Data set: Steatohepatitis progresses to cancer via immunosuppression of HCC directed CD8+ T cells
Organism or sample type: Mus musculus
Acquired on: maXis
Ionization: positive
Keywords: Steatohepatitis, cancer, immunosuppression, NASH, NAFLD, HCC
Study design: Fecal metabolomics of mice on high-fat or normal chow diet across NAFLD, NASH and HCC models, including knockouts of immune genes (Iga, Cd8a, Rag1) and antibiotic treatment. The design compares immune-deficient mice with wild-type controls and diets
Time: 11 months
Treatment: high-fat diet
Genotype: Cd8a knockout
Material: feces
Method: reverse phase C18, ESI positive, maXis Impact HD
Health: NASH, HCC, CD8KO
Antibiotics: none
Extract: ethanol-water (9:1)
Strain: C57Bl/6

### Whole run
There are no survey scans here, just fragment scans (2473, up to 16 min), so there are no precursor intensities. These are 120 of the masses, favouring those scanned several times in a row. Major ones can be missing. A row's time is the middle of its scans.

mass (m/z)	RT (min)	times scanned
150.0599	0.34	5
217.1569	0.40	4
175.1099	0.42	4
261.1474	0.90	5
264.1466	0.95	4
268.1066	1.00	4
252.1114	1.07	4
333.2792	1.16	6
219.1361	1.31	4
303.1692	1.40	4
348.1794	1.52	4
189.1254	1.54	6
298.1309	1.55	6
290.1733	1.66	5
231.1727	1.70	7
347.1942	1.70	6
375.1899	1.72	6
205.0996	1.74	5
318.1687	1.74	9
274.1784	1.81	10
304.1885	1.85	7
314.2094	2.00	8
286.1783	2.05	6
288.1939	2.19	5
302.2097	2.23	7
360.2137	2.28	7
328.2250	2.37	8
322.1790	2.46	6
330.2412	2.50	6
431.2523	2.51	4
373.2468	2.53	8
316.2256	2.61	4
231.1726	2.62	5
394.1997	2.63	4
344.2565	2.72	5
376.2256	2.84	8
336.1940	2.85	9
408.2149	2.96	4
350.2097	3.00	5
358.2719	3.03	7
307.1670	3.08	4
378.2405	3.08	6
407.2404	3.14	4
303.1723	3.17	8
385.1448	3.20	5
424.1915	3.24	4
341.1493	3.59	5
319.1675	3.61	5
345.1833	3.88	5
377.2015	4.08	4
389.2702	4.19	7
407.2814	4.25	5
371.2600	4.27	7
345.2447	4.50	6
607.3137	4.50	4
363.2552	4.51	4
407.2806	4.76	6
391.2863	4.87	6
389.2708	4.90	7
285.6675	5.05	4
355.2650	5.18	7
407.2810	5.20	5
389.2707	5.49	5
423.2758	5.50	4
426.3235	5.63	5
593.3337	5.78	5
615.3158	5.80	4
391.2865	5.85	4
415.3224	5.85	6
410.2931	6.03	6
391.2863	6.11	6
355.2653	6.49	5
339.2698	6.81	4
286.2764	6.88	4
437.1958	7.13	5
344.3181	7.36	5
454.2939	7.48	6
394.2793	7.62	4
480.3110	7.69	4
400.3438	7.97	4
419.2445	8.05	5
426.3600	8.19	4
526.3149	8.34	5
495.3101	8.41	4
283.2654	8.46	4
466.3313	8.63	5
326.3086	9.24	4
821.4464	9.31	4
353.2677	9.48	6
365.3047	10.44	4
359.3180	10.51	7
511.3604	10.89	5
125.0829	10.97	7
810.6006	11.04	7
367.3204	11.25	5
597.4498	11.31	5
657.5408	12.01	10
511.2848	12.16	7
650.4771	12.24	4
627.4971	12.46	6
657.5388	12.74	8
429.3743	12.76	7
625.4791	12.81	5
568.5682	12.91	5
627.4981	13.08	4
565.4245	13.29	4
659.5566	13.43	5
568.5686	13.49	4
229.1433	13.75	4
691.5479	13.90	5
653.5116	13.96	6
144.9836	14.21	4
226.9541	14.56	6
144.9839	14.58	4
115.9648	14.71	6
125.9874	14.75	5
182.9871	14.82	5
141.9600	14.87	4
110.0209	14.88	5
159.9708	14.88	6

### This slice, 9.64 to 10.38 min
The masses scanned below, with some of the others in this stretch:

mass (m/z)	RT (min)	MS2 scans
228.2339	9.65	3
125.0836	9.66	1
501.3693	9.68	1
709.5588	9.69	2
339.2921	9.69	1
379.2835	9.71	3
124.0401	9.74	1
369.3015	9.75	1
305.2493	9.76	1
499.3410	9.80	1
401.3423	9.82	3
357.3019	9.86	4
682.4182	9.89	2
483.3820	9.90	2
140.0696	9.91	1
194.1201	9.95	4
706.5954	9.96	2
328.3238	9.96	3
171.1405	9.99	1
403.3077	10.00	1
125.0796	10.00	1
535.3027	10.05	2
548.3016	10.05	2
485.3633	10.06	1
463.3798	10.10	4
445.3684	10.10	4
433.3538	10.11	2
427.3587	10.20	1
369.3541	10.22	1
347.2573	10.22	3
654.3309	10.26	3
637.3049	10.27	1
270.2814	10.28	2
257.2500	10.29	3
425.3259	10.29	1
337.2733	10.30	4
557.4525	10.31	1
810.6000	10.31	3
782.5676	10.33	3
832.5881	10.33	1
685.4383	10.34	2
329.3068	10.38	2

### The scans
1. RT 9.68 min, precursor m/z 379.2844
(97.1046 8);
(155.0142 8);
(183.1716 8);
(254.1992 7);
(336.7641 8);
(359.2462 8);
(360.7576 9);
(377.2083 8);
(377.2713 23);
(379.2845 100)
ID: Best ion formula, uncertain: C21H40NaO4+. A better scan would help confirm this.

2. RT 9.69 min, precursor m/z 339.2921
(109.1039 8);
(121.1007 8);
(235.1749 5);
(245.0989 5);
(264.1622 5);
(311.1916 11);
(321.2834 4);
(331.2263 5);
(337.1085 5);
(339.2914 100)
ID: Ion formula C21H39O3+; adduct and structure open. A better scan would help confirm this.

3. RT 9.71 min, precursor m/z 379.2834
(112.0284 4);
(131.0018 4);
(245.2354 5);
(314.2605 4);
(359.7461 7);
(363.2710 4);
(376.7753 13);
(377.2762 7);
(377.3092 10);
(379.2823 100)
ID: Best ion formula, uncertain: C21H40NaO4+. A better scan would help confirm this.

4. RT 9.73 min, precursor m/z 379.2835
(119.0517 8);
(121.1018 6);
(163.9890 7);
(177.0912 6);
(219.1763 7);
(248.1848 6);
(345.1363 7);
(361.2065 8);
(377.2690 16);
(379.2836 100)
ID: Best ion formula, uncertain: C21H40NaO4+. A better scan would help confirm this.

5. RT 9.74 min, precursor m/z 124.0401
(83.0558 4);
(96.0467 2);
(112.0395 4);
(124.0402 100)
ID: Best ion formula, uncertain: C6H6NO2+. A better scan would help confirm this.

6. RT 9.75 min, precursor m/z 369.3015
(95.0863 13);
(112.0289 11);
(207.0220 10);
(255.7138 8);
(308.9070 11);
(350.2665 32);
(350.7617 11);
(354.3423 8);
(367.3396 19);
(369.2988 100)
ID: Low-mass fragments fit 95.0863 C7H11+. No confident formula. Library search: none.

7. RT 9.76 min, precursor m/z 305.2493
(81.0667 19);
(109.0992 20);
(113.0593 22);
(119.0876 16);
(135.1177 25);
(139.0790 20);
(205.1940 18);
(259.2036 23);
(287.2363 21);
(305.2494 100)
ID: Best ion formula, uncertain: C20H33O2+.

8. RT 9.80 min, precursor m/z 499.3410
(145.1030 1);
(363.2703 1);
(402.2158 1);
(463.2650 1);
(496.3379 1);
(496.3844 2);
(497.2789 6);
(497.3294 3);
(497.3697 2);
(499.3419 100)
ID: Best ion formula, uncertain: C24H52O8P+. A better scan would help confirm this.

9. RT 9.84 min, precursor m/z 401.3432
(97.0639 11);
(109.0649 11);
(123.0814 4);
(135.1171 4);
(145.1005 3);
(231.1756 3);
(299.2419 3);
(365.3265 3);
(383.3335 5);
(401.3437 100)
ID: Best ion formula, uncertain: C27H45O2+. Class: Steroids and steroid derivatives.
Structure candidates for C27H44O2 [M+H]+, most likely first:
- alfacalcidol, C=C1C(=CC=C2CCCC3(C)C2CCC3C(C)CCCC(C)C)CC(O)CC1O: 0.10
- CCC(CCC(C)(C)O)C1CCC2C3CCC4=CC(=O)CCC4(C)C3CCC12C: 0.08
- CC(C)CCCC(C)C1(O)CCC2C3CCC4=CC(=O)CCC4(C)C3CCC21C: 0.07
- CC(C)CC(O)CC(C)C1CCC2C3CCC4=CC(=O)CCC4(C)C3CCC12C: 0.06
- 3-oxocholest-4-en-26-ol, CC(CO)CCCC(C)C1CCC2C3CCC4=CC(=O)CCC4(C)C3CCC12C: 0.05
- not listed: 0.64
Annotated peaks:
- 97.0639 = C6H9O+
- 109.0649 = C7H9O+
- 123.0814 = C8H11O+
- 135.1171 = C10H15+
- 145.1005 = C11H13+
- 231.1756 = C16H23O+
- 383.3335 = C27H43O+
- 401.3437 = precursor

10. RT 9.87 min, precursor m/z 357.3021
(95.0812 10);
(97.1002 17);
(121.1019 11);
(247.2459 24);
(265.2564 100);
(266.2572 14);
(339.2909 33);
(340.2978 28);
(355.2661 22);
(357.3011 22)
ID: Ion formula C21H41O4+; adduct and structure open. A better scan would help confirm this. Much of the strong signal is not assigned to this ion.

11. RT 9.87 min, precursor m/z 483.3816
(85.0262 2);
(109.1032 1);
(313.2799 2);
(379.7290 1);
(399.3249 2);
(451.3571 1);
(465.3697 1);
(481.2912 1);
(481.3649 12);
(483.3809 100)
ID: Ion formula C30H52NaO3+; adduct and structure open. A better scan would help confirm this.

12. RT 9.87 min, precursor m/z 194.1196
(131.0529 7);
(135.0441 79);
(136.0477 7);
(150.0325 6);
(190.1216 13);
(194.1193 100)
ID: Ion formula C11H16NO2+; adduct and structure open. A better scan would help confirm this.
Annotated peaks:
- 135.0441 = C8H7O2+
- 194.1193 = precursor

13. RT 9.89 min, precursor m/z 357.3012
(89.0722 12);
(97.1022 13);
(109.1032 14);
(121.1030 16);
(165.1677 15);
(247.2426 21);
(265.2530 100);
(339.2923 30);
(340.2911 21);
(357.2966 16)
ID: C21H41O4+; most likely C21H40O4 as [M+H]+. No structure assigned.
Annotated peaks:
- 97.1022 = C7H13+
- 247.2426 = C18H31+
- 265.2530 = C18H33O+
- 339.2923 = C21H39O3+
- 357.2966 = precursor

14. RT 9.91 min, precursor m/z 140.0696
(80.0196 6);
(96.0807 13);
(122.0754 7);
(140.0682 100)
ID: Best ion formula, uncertain: C5H11NNaO2+. Another ion of the same compound would help confirm this.

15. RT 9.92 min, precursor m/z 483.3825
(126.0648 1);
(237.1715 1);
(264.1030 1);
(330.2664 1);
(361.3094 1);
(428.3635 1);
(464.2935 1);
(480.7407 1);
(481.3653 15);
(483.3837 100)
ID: Ion formula C30H52NaO3+; adduct and structure open. A better scan would help confirm this.

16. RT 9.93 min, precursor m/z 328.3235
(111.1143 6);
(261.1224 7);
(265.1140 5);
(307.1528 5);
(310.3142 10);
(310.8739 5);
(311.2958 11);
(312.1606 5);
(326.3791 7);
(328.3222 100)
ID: Best ion formula, uncertain: C20H42NO2+.

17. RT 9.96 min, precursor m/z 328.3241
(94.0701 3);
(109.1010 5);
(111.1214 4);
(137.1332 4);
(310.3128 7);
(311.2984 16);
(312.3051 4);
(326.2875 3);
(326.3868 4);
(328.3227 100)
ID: Best ion formula, uncertain: C20H42NO2+.

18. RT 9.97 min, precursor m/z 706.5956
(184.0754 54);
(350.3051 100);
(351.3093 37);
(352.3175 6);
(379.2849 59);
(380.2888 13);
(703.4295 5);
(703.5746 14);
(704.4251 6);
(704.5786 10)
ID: Formula candidates: C43H80NO6+ 0.45. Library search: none.

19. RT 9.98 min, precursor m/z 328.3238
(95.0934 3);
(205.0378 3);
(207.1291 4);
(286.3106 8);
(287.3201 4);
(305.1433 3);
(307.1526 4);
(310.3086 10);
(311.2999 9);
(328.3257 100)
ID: Losses from the precursor: C2H2O to 286.3106. No confident formula. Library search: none.

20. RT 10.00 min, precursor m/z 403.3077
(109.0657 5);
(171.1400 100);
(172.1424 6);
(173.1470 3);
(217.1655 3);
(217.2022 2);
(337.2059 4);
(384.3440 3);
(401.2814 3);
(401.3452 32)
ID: Best ion formula, uncertain: C22H43O6+. A better scan would help confirm this. Much of the strong signal is not assigned to this ion.

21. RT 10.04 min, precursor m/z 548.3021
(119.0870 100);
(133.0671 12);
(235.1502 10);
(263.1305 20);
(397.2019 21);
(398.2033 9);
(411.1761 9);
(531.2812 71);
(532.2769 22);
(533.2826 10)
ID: Best ion formula, uncertain: C33H42NO6+. A better scan would help confirm this.
Annotated peaks:
- 119.0870 = C9H11+
- 235.1502 = C18H19+
- 397.2019 = C24H29O5+
- 411.1761 = C24H27O6+

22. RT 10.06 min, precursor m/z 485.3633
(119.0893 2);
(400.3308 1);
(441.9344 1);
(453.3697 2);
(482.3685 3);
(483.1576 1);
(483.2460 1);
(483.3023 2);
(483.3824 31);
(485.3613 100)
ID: Best ion formula, uncertain: C31H49O4+. A better scan would help confirm this.

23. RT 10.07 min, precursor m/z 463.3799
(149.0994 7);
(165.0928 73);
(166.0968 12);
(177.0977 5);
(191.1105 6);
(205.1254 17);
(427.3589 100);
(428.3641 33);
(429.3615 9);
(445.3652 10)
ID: Ion formula C29H51O4+; adduct and structure open. A better scan would help confirm this.

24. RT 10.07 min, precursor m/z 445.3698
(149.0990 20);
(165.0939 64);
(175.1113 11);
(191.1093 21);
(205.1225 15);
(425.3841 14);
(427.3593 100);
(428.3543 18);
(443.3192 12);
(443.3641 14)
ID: Best ion formula, uncertain: C29H49O3+. Much of the strong signal is not assigned to this ion.

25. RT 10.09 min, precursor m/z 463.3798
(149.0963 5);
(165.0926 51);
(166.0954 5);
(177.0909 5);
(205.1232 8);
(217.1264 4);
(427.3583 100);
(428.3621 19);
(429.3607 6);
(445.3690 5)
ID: [M+H]+ of C29H50O4; a weak lead is Cc1c(C)c2c(c(C)c1O)CCC(C)(CCCC(C)CCCC(C)(O)CCCC(C)(C)O)O2 or something close to it. Class: Prenol lipids.
Structure candidates for C29H50O4 [M+H]+, most likely first:
- Cc1c(C)c2c(c(C)c1O)CCC(C)(CCCC(C)CCCC(C)(O)CCCC(C)(C)O)O2: 0.37
- CC1=C(C)C(=O)C(CCC(C)(O)CCCC(C)CCCC(C)CCCC(C)(C)O)=C(C)C1=O: 0.10
- Cc1c(C)c2c(c(C)c1O)CCC(C)(CCCC(C)CC(O)CC(C)CCCC(C)(C)O)O2: 0.09
- Cc1c(C)c2c(c(C)c1O)CC(O)C(C)(CCCC(C)CCCC(C)CCCC(C)CO)O2 (in silico): 0.04
- not listed: 0.40
Annotated peaks:
- 149.0963 = C10H13O+
- 165.0926 = C10H13O2+
- 177.0909 = C11H13O2+
- 205.1232 = C13H17O2+
- 427.3583 = C29H47O2+
- 445.3690 = C29H49O3+

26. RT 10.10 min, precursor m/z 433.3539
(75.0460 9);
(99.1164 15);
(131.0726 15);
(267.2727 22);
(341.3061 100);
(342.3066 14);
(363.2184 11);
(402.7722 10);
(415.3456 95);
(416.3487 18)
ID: C24H49O6+; most likely C24H48O6 as [M+H]+. No structure assigned. Class: Glycerolipids.
Structure candidates for C24H48O6 [M+H]+, most likely first:
- 3-(2,3-Dihydroxypropoxy)-2-hydroxypropyl stearate, CCCCCCCCCCCCCCCCCC(=O)OCC(O)COCC(O)CO: 0.38
- CC(C)CCCCCCCCCCCCCCC(=O)OCC(O)COCC(O)CO: 0.10
- [2-(2,3-dihydroxypropoxy)-3-hydroxypropyl] octadecanoate, CCCCCCCCCCCCCCCCCC(=O)OCC(CO)OCC(O)CO: 0.06
- CCCCCCCCCCCCCCCCCC(=O)OC(CO)COCC(O)CO: 0.04
- not listed: 0.42
Annotated peaks:
- 99.1164 = C7H15+
- 341.3061 = C21H41O3+
- 415.3456 = C24H47O5+

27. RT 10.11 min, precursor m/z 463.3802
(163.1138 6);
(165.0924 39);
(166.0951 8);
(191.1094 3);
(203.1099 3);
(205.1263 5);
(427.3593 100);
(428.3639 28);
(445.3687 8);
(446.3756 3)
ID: [M+H]+ of C29H50O4; a weak lead is Cc1c(C)c2c(c(C)c1O)CCC(C)(CCCC(C)CCCC(C)(O)CCCC(C)(C)O)O2 or something close to it. Class: Prenol lipids.
Structure candidates for C29H50O4 [M+H]+, most likely first:
- Cc1c(C)c2c(c(C)c1O)CCC(C)(CCCC(C)CCCC(C)(O)CCCC(C)(C)O)O2: 0.37
- CC1=C(C)C(=O)C(CCC(C)(O)CCCC(C)CCCC(C)CCCC(C)(C)O)=C(C)C1=O: 0.10
- Cc1c(C)c2c(c(C)c1O)CCC(C)(CCCC(C)CC(O)CC(C)CCCC(C)(C)O)O2: 0.09
- Cc1c(C)c2c(c(C)c1O)CC(O)C(C)(CCCC(C)CCCC(C)CCCC(C)CO)O2 (in silico): 0.04
- not listed: 0.40
Annotated peaks:
- 165.0924 = C10H13O2+
- 427.3593 = C29H47O2+
- 445.3687 = C29H49O3+

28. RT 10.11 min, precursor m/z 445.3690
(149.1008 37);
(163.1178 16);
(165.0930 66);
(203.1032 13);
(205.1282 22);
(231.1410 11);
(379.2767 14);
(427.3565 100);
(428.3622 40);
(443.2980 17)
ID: Appears at about the same time as scan 25, and the two masses fit one molecule, C29H50O4, as [M+H]+ there and [M+H-H2O]+ here. That would make the ion C29H49O3+.

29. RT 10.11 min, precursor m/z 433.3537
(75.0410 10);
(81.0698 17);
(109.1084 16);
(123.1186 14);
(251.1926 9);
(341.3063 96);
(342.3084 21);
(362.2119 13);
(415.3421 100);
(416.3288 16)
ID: Best ion formula, uncertain: C24H49O6+.
Structure candidates for C24H48O6 [M+H]+, most likely first:
- 3-(2,3-Dihydroxypropoxy)-2-hydroxypropyl stearate, CCCCCCCCCCCCCCCCCC(=O)OCC(O)COCC(O)CO: 0.38
- [2-(2,3-dihydroxypropoxy)-3-hydroxypropyl] octadecanoate, CCCCCCCCCCCCCCCCCC(=O)OCC(CO)OCC(O)CO: 0.05
- CC(C)CCCCCCCCCCCCCCC(=O)OCC(O)COCC(O)CO: 0.04
- not listed: 0.53
Annotated peaks:
- 81.0698 = C6H9+
- 341.3063 = C21H41O3+
- 415.3421 = C24H47O5+

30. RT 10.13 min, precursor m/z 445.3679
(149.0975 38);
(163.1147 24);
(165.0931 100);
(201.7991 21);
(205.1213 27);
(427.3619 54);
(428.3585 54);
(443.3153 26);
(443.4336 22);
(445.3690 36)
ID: Elutes with scan 25, and together they fit one molecule, C29H50O4, as [M+H]+ there and [M+H-H2O]+ here. So this ion is probably C29H49O3+.

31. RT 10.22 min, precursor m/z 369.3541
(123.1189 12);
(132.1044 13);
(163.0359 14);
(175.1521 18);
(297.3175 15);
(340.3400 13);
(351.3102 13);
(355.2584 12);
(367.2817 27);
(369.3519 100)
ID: Best ion formula, uncertain: C27H45+. A better scan would help confirm this. Much of the strong signal is not assigned to this ion.

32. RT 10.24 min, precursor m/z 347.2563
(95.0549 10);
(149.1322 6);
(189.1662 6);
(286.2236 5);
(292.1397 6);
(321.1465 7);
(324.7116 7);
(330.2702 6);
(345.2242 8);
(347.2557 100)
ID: Best ion formula, uncertain: C20H36NaO3+. A better scan would help confirm this.

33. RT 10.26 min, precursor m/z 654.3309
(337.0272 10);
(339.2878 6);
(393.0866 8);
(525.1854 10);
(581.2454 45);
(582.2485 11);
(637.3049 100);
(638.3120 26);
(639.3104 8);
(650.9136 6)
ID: Best ion formula, uncertain: C33H54NO8P2+. The call may need more than this one scan.
Structure candidates for C33H50O8P2 [M+NH4]+, most likely first:
- CC(C)(C)c1ccc(OP2(=O)OCC3(CO2)COP(=O)(Oc2ccc(C(C)(C)C)cc2C(C)(C)C)OC3)c(C(C)(C)C)c1: 0.30
- not listed: 0.70
Annotated peaks:
- 339.2878 = C21H39O3+
- 393.0866 = C15H23O8P2+
- 525.1854 = C25H35O8P2+
- 581.2454 = C29H43O8P2+
- 637.3049 = C33H51O8P2+

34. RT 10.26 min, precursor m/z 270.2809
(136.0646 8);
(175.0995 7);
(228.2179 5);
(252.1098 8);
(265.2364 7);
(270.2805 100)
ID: Best ion formula, uncertain: C17H36NO+. A better scan would help confirm this.

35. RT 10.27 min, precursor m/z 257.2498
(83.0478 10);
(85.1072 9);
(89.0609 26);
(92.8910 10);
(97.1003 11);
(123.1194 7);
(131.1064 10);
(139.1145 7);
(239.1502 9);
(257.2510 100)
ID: Low-mass fragments fit 89.0609 C4H9O2+. Often a marker: 89.0609 (polyethylene glycol unit); isomers are possible. No confident formula. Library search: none.

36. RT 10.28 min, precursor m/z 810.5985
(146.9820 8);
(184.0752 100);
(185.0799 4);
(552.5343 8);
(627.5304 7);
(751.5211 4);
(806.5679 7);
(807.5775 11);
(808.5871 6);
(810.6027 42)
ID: C46H85NO8P+; most likely C46H84NO8P as [M+H]+. No structure assigned. Class: Glycerophospholipids.
Annotated peaks:
- 552.5343 = C35H70NO3+
- 751.5211 = C43H76O8P+
- 810.6027 = precursor

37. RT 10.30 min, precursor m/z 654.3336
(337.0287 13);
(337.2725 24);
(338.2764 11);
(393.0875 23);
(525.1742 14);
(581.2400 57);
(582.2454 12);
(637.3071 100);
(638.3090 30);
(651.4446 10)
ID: Best ion formula, uncertain: C33H54NO8P2+. The call may need more than this one scan.
Structure candidates for C33H50O8P2 [M+NH4]+, most likely first:
- CC(C)(C)c1ccc(OP2(=O)OCC3(CO2)COP(=O)(Oc2ccc(C(C)(C)C)cc2C(C)(C)C)OC3)c(C(C)(C)C)c1: 0.30
- not listed: 0.70
Annotated peaks:
- 337.2725 = C21H37O3+
- 393.0875 = C15H23O8P2+
- 525.1742 = C25H35O8P2+
- 581.2400 = C29H43O8P2+
- 637.3071 = C33H51O8P2+

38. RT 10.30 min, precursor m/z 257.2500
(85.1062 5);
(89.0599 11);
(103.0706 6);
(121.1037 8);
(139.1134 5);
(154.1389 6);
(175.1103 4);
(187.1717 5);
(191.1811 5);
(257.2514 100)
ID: Low-mass fragments fit 89.0599 C4H9O2+. Often a marker: 89.0599 (polyethylene glycol unit); isomers are possible. No confident formula. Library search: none.

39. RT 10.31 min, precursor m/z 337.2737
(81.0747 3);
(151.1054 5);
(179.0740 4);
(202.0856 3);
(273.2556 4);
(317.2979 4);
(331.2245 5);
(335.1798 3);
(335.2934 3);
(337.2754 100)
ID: Best ion formula, uncertain: C21H37O3+.

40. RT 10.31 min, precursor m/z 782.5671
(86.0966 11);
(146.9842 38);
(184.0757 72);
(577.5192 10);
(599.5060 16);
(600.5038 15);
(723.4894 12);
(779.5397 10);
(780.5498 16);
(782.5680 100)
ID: Best ion formula, uncertain: C42H82NNaO8P+. Class: Glycerophospholipids.
Annotated peaks:
- 86.0966 = C5H12N+
- 146.9842 = C4H4O4P+
- 184.0757 = C12H10NO+
- 723.4894 = C39H73NaO8P+
- 782.5680 = precursor

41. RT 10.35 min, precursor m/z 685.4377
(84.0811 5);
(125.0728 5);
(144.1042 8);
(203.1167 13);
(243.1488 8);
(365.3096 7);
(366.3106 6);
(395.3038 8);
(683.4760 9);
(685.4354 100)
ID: Low-mass fragments fit 84.0811 C5H10N+. Often a marker: 84.0811 (lysine or pipecolate immonium); isomers are possible. No confident formula. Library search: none.

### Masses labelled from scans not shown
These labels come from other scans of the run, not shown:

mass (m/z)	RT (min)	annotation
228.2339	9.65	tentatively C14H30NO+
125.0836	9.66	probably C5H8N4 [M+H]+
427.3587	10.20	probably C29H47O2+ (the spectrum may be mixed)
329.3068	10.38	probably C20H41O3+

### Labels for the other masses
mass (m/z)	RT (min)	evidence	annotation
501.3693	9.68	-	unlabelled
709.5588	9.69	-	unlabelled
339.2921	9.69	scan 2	probably C21H39O3+
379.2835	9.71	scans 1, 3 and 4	tentatively C21H40NaO4+
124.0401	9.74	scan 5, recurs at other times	tentatively C6H6NO2+ (perhaps background, or a peak's tail)
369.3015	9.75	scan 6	unlabelled
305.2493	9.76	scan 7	tentatively C20H33O2+
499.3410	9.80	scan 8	tentatively C24H52O8P+
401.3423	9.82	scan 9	tentatively C27H45O2+
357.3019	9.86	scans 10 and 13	probably C21H40O4 [M+H]+
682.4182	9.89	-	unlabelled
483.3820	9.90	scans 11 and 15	probably C30H52NaO3+
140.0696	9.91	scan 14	tentatively C5H11NNaO2+
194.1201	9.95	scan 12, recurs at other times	probably C11H16NO2+ (perhaps background, or a peak's tail)
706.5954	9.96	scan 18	unlabelled
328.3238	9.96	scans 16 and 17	tentatively C20H42NO2+
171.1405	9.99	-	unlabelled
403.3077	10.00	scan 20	tentatively C22H43O6+ (the spectrum may be mixed)
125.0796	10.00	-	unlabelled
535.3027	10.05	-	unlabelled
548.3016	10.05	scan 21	tentatively C33H42NO6+
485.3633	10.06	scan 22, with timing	tentatively C31H49O4+, though it may just be [M+Na]+ of the molecule that gives 463.3798 (C29H50O4)
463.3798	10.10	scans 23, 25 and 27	tentatively Cc1c(C)c2c(c(C)c1O)CCC(C)(CCCC(C)CCCC(C)(O)CCCC(C)(C)O)O2 or an isomer, C29H50O4 [M+H]+
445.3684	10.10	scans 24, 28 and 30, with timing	probably [M+H-H2O]+ of the molecule that gives 463.3798 (C29H50O4)
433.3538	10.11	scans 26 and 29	probably C24H48O6 [M+H]+
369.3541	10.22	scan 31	tentatively C27H45+ (the spectrum may be mixed)
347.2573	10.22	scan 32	tentatively C20H36NaO3+
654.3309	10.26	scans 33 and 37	tentatively C33H54NO8P2+
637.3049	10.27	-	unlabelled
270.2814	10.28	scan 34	tentatively C17H36NO+
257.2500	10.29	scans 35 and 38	unlabelled
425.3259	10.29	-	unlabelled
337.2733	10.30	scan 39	tentatively C21H37O3+
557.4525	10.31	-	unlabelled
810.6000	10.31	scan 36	probably C46H84NO8P [M+H]+
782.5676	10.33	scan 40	tentatively C42H82NNaO8P+
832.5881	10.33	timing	probably [M+Na]+ of the molecule that gives 810.6000 (C46H84NO8P)
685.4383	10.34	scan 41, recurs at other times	unlabelled (perhaps background, or a peak's tail)

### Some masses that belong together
- At 10.10 min, 2 masses probably come from one molecule, tentatively Cc1c(C)c2c(c(C)c1O)CCC(C)(CCCC(C)CCCC(C)(O)CCCC(C)(C)O)O2 or an isomer (C29H50O4): 463.3798 [M+H]+ and 445.3684 [M+H-H2O]+.
- At 10.31 min, 2 masses probably come from one molecule, C46H84NO8P: 810.6000 [M+H]+ and 832.5881 [M+Na]+.